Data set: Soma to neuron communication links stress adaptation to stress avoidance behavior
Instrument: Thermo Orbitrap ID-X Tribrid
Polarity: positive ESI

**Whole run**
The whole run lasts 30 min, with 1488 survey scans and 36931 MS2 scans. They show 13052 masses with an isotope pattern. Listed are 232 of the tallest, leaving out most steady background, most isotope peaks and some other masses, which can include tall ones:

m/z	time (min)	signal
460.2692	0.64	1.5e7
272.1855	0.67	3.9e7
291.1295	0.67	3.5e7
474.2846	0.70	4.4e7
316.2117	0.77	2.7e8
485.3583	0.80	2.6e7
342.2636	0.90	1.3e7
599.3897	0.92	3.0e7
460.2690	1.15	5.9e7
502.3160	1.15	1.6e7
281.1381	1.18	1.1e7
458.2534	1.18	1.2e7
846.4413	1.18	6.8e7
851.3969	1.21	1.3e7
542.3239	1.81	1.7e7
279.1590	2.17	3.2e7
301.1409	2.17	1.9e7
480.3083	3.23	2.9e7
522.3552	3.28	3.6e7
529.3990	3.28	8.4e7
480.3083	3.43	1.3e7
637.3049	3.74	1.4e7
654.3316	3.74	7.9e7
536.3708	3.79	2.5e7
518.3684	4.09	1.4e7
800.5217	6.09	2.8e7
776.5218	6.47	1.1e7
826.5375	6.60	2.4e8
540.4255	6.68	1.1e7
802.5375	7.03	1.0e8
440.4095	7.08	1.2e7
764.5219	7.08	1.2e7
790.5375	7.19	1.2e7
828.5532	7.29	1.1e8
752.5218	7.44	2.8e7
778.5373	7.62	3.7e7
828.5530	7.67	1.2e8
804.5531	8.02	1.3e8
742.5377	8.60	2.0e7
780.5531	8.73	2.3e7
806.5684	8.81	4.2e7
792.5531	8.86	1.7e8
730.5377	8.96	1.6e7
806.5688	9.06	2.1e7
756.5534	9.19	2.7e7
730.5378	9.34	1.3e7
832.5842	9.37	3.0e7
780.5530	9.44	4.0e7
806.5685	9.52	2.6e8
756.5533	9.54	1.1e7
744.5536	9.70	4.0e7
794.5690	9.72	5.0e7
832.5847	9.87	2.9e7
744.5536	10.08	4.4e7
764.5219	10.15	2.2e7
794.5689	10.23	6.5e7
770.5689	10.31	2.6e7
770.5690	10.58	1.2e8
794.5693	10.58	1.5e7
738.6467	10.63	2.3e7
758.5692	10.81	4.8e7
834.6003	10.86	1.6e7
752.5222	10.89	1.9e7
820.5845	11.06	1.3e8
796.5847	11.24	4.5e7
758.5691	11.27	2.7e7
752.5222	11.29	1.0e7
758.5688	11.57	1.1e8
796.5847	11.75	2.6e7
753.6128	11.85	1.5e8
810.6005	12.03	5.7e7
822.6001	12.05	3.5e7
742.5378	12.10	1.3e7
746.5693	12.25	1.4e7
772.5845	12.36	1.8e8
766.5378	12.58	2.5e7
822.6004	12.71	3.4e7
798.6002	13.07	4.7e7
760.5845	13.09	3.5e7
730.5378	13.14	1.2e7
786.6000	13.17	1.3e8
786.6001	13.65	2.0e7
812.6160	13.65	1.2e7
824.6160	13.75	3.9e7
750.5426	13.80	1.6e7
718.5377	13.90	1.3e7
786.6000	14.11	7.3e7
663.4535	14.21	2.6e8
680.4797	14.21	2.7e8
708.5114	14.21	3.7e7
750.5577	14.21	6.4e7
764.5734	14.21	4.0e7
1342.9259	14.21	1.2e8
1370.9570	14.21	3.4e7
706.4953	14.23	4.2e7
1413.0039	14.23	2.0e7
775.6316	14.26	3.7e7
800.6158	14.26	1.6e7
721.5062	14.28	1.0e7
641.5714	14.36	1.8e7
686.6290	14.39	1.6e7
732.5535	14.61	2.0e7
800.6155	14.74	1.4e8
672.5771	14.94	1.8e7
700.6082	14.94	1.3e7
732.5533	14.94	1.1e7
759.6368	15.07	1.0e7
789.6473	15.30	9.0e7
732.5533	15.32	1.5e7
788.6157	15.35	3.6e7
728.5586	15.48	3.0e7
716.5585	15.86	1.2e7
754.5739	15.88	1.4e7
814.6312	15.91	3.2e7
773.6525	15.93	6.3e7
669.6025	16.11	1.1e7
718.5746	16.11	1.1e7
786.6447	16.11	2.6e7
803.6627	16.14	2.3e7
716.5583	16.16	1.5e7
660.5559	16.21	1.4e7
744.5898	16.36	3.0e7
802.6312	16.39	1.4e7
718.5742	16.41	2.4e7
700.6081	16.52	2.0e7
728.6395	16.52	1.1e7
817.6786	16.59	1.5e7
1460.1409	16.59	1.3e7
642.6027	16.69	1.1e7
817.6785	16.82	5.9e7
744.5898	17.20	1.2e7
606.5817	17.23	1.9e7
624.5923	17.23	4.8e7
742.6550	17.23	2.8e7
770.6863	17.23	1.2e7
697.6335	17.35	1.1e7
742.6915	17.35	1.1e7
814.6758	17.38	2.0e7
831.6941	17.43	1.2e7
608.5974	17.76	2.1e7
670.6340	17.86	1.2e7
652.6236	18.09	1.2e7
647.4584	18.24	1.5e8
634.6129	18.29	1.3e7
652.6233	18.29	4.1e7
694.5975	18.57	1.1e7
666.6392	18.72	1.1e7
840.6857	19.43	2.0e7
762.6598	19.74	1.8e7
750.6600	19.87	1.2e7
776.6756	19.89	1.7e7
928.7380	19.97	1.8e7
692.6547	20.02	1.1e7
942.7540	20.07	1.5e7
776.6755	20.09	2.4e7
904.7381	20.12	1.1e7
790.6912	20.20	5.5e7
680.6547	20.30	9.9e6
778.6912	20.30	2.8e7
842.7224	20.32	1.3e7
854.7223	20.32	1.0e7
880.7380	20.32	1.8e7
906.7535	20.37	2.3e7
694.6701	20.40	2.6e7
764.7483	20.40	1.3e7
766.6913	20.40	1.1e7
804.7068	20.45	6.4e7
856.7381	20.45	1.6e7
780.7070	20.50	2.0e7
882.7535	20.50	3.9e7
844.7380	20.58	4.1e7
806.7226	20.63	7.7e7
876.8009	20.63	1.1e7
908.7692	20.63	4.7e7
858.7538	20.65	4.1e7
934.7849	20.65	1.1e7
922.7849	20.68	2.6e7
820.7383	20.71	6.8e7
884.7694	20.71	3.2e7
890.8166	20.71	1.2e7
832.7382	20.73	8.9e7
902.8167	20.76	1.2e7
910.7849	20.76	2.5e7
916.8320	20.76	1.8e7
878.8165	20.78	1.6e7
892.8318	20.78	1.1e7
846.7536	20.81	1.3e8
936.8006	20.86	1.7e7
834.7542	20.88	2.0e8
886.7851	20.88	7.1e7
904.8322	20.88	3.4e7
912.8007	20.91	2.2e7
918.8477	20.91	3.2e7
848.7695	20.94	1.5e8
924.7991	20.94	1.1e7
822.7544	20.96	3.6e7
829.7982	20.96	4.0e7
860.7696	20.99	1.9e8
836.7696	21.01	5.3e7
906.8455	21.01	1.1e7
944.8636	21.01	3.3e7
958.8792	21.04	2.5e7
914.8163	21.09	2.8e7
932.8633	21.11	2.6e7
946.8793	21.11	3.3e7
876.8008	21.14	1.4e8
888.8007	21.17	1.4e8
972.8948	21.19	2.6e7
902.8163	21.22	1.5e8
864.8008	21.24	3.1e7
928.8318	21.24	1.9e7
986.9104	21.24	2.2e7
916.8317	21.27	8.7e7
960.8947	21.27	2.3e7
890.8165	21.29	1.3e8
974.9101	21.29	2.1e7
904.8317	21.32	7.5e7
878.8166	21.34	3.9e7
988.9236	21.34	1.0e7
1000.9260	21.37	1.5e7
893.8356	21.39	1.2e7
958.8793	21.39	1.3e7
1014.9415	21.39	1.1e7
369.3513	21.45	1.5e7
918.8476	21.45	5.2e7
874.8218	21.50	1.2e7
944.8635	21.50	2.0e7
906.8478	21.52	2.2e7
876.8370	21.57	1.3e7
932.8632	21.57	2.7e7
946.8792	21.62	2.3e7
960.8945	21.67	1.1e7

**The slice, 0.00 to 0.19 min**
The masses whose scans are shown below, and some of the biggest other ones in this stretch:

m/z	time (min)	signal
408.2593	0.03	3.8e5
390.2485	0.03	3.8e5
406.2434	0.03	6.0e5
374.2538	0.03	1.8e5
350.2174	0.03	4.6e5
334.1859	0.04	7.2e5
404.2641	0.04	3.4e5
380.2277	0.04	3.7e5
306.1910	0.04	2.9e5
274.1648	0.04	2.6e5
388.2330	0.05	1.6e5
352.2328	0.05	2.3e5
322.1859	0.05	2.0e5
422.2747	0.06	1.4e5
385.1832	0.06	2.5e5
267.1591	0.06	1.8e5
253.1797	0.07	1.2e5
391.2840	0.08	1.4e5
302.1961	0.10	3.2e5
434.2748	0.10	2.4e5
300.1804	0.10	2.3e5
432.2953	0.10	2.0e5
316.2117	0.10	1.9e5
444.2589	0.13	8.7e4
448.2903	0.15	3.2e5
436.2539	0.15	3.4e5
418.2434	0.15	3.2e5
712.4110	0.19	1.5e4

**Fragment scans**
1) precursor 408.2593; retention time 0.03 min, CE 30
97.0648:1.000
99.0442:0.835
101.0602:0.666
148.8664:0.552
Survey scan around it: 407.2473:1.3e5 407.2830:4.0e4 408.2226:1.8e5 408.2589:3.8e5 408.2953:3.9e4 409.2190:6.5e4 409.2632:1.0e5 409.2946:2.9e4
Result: Tentative composition C19H38NO8+. This scan alone may not settle the call.
Peak formulas, by exact mass:
  m/z 97.0648 C6H9O+
  m/z 99.0442 C5H7O2+
  m/z 101.0602 C5H9O2+

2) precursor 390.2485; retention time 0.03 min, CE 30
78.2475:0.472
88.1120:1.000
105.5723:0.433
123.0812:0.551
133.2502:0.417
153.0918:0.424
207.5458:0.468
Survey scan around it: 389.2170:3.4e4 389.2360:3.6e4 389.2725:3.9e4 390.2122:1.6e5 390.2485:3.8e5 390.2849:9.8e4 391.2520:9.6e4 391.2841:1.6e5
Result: Tentative composition C19H36NO7+. This scan alone may not settle the call.

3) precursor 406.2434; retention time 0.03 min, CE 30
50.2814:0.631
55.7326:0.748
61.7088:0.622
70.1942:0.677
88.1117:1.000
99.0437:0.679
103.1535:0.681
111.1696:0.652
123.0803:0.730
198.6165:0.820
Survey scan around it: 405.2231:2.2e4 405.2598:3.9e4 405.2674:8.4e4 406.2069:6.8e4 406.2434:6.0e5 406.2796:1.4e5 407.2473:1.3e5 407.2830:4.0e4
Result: Tentative composition C19H36NO8+. This scan alone may not settle the call. Some main peaks are unassigned, so the spectrum may be mixed.

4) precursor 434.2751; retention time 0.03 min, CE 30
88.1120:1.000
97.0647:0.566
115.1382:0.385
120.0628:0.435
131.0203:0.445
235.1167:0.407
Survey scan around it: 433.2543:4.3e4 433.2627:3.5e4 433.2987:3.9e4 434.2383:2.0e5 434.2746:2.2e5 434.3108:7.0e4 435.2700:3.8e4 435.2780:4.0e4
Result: Tentative composition C21H40NO8+. This scan alone may not settle the call. The spectrum may be mixed.
Peak formulas, by exact mass:
  m/z 88.1120 C5H14N+
  m/z 97.0647 C6H9O+
  m/z 235.1167 C10H19O6+

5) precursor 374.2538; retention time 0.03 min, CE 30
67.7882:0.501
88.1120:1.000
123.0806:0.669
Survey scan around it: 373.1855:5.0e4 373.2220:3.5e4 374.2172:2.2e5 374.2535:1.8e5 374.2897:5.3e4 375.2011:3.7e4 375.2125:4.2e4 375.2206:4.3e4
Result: Tentative composition C19H36NO6+. The spectrum may be mixed.
Peak formulas, by exact mass:
  m/z 88.1120 C5H14N+
  m/z 123.0806 C8H11O+

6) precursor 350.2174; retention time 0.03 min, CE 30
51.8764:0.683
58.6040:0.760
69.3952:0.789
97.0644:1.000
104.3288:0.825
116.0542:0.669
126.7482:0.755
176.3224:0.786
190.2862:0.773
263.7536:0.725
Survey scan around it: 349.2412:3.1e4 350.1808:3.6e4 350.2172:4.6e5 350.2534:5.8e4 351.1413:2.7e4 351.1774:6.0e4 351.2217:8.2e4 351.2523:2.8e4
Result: Composition C16H32NO7+; not identified further. This scan alone may not settle the call. Some main peaks are unassigned, so the spectrum may be mixed.

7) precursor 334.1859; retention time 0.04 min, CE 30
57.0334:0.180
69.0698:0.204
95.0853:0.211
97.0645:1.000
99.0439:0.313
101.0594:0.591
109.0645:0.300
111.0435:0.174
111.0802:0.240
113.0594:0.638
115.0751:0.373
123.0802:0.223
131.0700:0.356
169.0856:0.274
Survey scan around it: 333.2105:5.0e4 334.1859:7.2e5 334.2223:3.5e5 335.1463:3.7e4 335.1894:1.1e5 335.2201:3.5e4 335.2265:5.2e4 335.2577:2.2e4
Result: Composition C15H28NO7+; not identified further.
Peak formulas, by exact mass:
  m/z 57.0334 C3H5O+
  m/z 69.0698 C5H9+
  m/z 95.0853 C7H11+
  m/z 97.0645 C6H9O+
  m/z 99.0439 C5H7O2+
  m/z 101.0594 C5H9O2+
  m/z 109.0645 C7H9O+
  m/z 111.0435 C6H7O2+
  m/z 111.0802 C7H11O+
  m/z 113.0594 C6H9O2+
  m/z 115.0751 C6H11O2+
  m/z 123.0802 C8H11O+
  m/z 131.0700 C6H11O3+
  m/z 169.0856 C9H13O3+

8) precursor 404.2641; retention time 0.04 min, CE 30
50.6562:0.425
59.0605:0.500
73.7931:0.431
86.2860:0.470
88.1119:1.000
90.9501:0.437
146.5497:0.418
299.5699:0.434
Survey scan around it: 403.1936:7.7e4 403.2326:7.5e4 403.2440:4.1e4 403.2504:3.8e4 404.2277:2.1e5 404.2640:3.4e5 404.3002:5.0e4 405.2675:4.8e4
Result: Tentative composition C20H38NO7+. This scan alone may not settle the call. Some main peaks are unassigned, so the spectrum may be mixed.

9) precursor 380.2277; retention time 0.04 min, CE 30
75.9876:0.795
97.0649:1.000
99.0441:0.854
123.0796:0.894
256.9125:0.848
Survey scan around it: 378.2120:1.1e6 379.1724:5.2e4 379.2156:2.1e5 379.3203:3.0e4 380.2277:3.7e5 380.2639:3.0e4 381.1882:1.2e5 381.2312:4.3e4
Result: Tentative composition C17H34NO8+. This ion alone may not settle the call.
Peak formulas, by exact mass:
  m/z 97.0649 C6H9O+
  m/z 99.0441 C5H7O2+
  m/z 123.0796 C8H11O+

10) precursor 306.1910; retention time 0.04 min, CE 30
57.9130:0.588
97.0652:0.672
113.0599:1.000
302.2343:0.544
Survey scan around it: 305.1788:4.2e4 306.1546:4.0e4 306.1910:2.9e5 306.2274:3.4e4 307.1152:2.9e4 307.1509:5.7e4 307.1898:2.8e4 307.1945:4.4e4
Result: Tentative composition C14H28NO6+.
Peak formulas, by exact mass:
  m/z 97.0652 C6H9O+
  m/z 113.0599 C6H9O2+

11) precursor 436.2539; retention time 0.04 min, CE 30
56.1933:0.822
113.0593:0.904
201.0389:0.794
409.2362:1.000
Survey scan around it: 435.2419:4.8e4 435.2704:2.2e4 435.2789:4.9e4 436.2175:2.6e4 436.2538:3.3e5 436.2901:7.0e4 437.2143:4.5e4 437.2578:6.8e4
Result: Tentative composition C20H38NO9+. This scan alone may not settle the call. Some main peaks are unassigned, so the spectrum may be mixed.

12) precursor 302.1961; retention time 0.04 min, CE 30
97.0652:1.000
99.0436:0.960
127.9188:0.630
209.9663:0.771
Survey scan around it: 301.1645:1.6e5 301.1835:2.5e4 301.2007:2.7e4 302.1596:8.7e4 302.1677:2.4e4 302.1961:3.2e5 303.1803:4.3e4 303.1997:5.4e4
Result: Composition C15H28NO5+; not identified further.
Peak formulas, by exact mass:
  m/z 97.0652 C6H9O+
  m/z 99.0436 C5H7O2+

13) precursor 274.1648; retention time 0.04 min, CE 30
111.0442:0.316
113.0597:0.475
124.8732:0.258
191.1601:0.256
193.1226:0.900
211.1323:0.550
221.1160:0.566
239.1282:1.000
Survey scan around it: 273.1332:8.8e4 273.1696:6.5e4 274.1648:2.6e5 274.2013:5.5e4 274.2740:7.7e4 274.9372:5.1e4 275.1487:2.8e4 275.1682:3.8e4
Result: Likely formula C13H20O5 ([M+NH4]+, ion C13H24NO5+).
Peak formulas, by exact mass:
  m/z 111.0442 C6H7O2+
  m/z 113.0597 C6H9O2+
  m/z 193.1226 C12H17O2+
  m/z 211.1323 C12H19O3+
  m/z 221.1160 C13H17O3+
  m/z 239.1282 C13H19O4+

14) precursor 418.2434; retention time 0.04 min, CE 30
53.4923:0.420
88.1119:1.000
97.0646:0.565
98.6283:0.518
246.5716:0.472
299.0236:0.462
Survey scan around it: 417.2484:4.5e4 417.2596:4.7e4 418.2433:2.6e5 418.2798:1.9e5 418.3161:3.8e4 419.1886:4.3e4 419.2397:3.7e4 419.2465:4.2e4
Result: Tentative composition C20H36NO8+. This ion alone may not settle the call. Some main peaks are unassigned, so the spectrum may be mixed. The spectrum may be mixed.

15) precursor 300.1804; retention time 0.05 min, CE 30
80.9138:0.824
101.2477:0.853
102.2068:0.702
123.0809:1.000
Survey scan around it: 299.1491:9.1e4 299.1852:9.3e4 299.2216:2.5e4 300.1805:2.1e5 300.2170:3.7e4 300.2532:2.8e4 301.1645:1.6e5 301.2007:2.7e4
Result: Tentative composition C15H26NO5+. This scan alone may not settle the call. Some main peaks are unassigned, so the spectrum may be mixed.

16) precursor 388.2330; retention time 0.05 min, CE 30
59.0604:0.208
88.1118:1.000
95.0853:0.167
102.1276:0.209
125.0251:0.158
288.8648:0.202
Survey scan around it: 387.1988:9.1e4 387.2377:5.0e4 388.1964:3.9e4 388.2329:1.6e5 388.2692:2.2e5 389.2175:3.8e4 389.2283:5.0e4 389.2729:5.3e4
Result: Tentative composition C19H34NO7+. This ion alone may not settle the call. The spectrum may be mixed.
Peak formulas, by exact mass:
  m/z 88.1118 C5H14N+
  m/z 95.0853 C7H11+
  m/z 102.1276 C6H16N+

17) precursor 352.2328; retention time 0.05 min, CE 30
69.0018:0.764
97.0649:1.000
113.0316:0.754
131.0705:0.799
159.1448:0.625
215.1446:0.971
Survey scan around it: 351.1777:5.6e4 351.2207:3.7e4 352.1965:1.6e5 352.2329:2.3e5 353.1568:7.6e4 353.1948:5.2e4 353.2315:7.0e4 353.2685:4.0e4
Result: Tentative composition C16H34NO7+. This ion alone may not settle the call.

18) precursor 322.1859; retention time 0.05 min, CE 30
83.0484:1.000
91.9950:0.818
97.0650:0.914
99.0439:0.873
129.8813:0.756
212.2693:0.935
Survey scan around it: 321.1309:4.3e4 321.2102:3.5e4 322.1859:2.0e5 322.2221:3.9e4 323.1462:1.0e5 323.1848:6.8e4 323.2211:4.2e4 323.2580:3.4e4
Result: Likely formula C14H24O7 ([M+NH4]+, ion C14H28NO7+). This scan alone may not settle the call.
Peak formulas, by exact mass:
  m/z 83.0484 C5H7O+
  m/z 97.0650 C6H9O+
  m/z 99.0439 C5H7O2+

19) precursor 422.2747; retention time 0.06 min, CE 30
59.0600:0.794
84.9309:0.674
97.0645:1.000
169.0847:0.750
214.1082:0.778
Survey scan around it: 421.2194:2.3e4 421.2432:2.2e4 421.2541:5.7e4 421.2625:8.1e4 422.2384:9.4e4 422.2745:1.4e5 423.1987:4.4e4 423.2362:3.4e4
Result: Composition C20H40NO8+; not identified further. This scan alone may not settle the call.

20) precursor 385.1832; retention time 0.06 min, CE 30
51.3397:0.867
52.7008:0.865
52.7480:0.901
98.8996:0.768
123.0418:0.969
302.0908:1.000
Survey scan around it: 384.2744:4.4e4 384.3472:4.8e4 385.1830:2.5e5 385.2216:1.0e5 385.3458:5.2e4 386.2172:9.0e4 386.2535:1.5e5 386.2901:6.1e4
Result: Composition C17H30NaO8+; not identified further. This ion alone may not settle the call. Some main peaks are unassigned, so the spectrum may be mixed.

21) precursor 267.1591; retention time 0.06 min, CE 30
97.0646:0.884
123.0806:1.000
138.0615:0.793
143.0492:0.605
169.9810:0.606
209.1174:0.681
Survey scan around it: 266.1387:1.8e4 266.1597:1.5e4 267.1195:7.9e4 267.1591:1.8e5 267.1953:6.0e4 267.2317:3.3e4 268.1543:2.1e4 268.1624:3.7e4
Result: Composition C15H23O4+; not identified further.
Peak formulas, by exact mass:
  m/z 97.0646 C6H9O+
  m/z 123.0806 C8H11O+
  m/z 143.0492 C10H7O+
  m/z 209.1174 C12H17O3+
Ranked candidates for C15H22O4 [M+H]+:
  C=C1C2OC3C=C(C)CCC3(CO)C1(C)C(O)C2O: 0.10
  7-Hydroxytrichodermol, CC1=CC2OC3CC(O)C(C)(C34CO4)C2(C)C(O)C1: 0.08
  other: 0.82

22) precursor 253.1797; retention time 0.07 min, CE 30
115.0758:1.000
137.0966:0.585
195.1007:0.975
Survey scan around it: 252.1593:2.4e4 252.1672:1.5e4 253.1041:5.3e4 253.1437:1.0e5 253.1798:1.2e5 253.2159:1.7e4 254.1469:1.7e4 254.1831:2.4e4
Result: Composition C15H25O3+; not identified further.
Peak formulas, by exact mass:
  m/z 115.0758 C6H11O2+
  m/z 137.0966 C9H13O+
  m/z 195.1007 C11H15O3+
Ranked candidates for C15H24O3 [M+H]+:
  Bisacurone, CC(C)=CC(=O)CC(C)C1C=CC(C)(O)C(O)C1: 0.18
  other: 0.82

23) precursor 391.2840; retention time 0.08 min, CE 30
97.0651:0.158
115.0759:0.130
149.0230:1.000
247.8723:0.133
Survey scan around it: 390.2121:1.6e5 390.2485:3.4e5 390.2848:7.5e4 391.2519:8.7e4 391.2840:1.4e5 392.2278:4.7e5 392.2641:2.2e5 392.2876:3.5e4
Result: Composition C24H39O4+; not identified further.
Peak formulas, by exact mass:
  m/z 97.0651 C6H9O+
  m/z 115.0759 C6H11O2+
  m/z 149.0230 C8H5O3+
Ranked candidates for C24H38O4 [M+H]+:
  Diisooctyl phthalate, CC(C)CCCCCOC(=O)c1ccccc1C(=O)OCCCCCC(C)C: 0.06
  Dioctyl Phthalate, CCCCCCCCOC(=O)c1ccccc1C(=O)OCCCCCCCC: 0.04
  other: 0.90

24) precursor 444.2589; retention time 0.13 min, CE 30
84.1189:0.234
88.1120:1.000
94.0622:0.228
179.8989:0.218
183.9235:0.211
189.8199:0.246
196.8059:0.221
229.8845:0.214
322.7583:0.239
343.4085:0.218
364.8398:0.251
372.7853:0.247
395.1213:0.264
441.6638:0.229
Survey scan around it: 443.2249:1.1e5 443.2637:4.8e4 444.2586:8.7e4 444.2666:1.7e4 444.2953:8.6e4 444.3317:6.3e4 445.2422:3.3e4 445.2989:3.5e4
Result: Fragments with one fitting formula: 88.1120 C5H14N+. The spectrum may be mixed.

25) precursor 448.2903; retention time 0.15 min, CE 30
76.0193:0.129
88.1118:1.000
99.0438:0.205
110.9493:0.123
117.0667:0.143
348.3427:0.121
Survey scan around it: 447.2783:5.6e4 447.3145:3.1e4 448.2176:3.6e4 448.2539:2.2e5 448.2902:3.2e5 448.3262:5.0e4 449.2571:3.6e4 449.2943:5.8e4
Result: Candidate ion formulas, none certain: C22H42NO8+ 0.27. Fragments with one fitting formula: 99.0438 C5H7O2+, 88.1118 C5H14N+.

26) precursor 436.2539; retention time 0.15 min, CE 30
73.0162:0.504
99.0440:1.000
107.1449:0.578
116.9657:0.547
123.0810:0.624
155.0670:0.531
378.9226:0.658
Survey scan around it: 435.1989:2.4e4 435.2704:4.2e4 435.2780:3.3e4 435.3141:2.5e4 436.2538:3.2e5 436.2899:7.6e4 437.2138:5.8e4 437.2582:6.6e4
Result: Composition C20H38NO9+; not identified further. This scan alone may not settle the call. Some main peaks are unassigned, so the spectrum may be mixed.

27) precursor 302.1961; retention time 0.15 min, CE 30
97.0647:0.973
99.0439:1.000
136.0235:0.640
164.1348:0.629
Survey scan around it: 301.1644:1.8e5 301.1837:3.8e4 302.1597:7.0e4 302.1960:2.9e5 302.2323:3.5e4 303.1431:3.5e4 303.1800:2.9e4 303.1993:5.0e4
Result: Composition C15H28NO5+; not identified further.
Peak formulas, by exact mass:
  m/z 97.0647 C6H9O+
  m/z 99.0439 C5H7O2+
  m/z 136.0235 C3H6NO5+

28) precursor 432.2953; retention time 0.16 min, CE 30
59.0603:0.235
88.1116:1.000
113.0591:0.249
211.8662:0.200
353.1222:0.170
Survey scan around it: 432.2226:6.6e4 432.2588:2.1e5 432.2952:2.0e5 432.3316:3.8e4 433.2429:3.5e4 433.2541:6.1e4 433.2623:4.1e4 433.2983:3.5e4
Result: Tentative composition C22H42NO7+. This scan alone may not settle the call. The spectrum may be mixed.
Peak formulas, by exact mass:
  m/z 88.1116 C5H14N+
  m/z 113.0591 C6H9O2+

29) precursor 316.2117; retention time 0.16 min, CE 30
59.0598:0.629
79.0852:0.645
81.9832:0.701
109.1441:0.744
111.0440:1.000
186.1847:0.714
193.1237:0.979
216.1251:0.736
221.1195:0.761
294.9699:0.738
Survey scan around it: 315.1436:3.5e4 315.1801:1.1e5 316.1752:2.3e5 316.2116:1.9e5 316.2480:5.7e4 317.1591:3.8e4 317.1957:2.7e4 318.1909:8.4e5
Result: Composition C16H30NO5+; not identified further. This scan alone may not settle the call. Some main peaks are unassigned, so the spectrum may be mixed. The spectrum may be mixed.

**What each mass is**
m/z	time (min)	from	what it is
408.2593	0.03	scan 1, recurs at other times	tentatively C19H38NO8+ (perhaps background, or a peak's tail)
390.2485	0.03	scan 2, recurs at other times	tentatively C19H36NO7+ (perhaps background, or a peak's tail)
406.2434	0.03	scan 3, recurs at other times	tentatively C19H36NO8+ (the spectrum may be mixed) (perhaps background, or a peak's tail)
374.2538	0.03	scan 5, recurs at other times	tentatively C19H36NO6+ (the spectrum may be mixed) (perhaps background, or a peak's tail)
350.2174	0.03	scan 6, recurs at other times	probably C16H32NO7+ (the spectrum may be mixed) (perhaps background, or a peak's tail)
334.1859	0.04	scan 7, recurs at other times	C15H28NO7+ (perhaps background, or a peak's tail)
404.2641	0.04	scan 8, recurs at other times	tentatively C20H38NO7+ (the spectrum may be mixed) (perhaps background, or a peak's tail)
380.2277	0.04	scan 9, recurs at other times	tentatively C17H34NO8+ (perhaps background, or a peak's tail)
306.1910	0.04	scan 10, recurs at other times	tentatively C14H28NO6+ (perhaps background, or a peak's tail)
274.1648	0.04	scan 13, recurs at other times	probably C13H20O5 [M+NH4]+ (perhaps background, or a peak's tail)
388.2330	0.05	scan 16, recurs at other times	tentatively C19H34NO7+ (the spectrum may be mixed) (perhaps background, or a peak's tail)
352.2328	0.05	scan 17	tentatively C16H34NO7+
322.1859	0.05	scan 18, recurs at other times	probably C14H24O7 [M+NH4]+ (perhaps background, or a peak's tail)
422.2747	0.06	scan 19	probably C20H40NO8+
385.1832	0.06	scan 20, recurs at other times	probably C17H30NaO8+ (the spectrum may be mixed) (perhaps background, or a peak's tail)
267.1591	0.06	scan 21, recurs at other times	C15H23O4+ (perhaps background, or a peak's tail)
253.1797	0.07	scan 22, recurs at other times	C15H25O3+ (perhaps background, or a peak's tail)
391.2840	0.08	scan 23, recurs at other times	C24H39O4+ (perhaps background, or a peak's tail)
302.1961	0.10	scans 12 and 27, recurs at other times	C15H28NO5+ (perhaps background, or a peak's tail)
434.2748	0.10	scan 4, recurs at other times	tentatively C21H40NO8+ (the spectrum may be mixed) (perhaps background, or a peak's tail)
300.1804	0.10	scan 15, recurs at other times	tentatively C15H26NO5+ (the spectrum may be mixed) (perhaps background, or a peak's tail)
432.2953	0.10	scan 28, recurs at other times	tentatively C22H42NO7+ (the spectrum may be mixed) (perhaps background, or a peak's tail)
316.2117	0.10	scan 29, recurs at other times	probably C16H30NO5+ (the spectrum may be mixed) (perhaps background, or a peak's tail)
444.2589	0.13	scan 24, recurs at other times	not assigned (perhaps background, or a peak's tail)
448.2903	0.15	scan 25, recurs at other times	not assigned (perhaps background, or a peak's tail)
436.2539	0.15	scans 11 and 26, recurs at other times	tentatively C20H38NO9+ (the spectrum may be mixed) (perhaps background, or a peak's tail)
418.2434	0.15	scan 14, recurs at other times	tentatively C20H36NO8+ (the spectrum may be mixed) (perhaps background, or a peak's tail)
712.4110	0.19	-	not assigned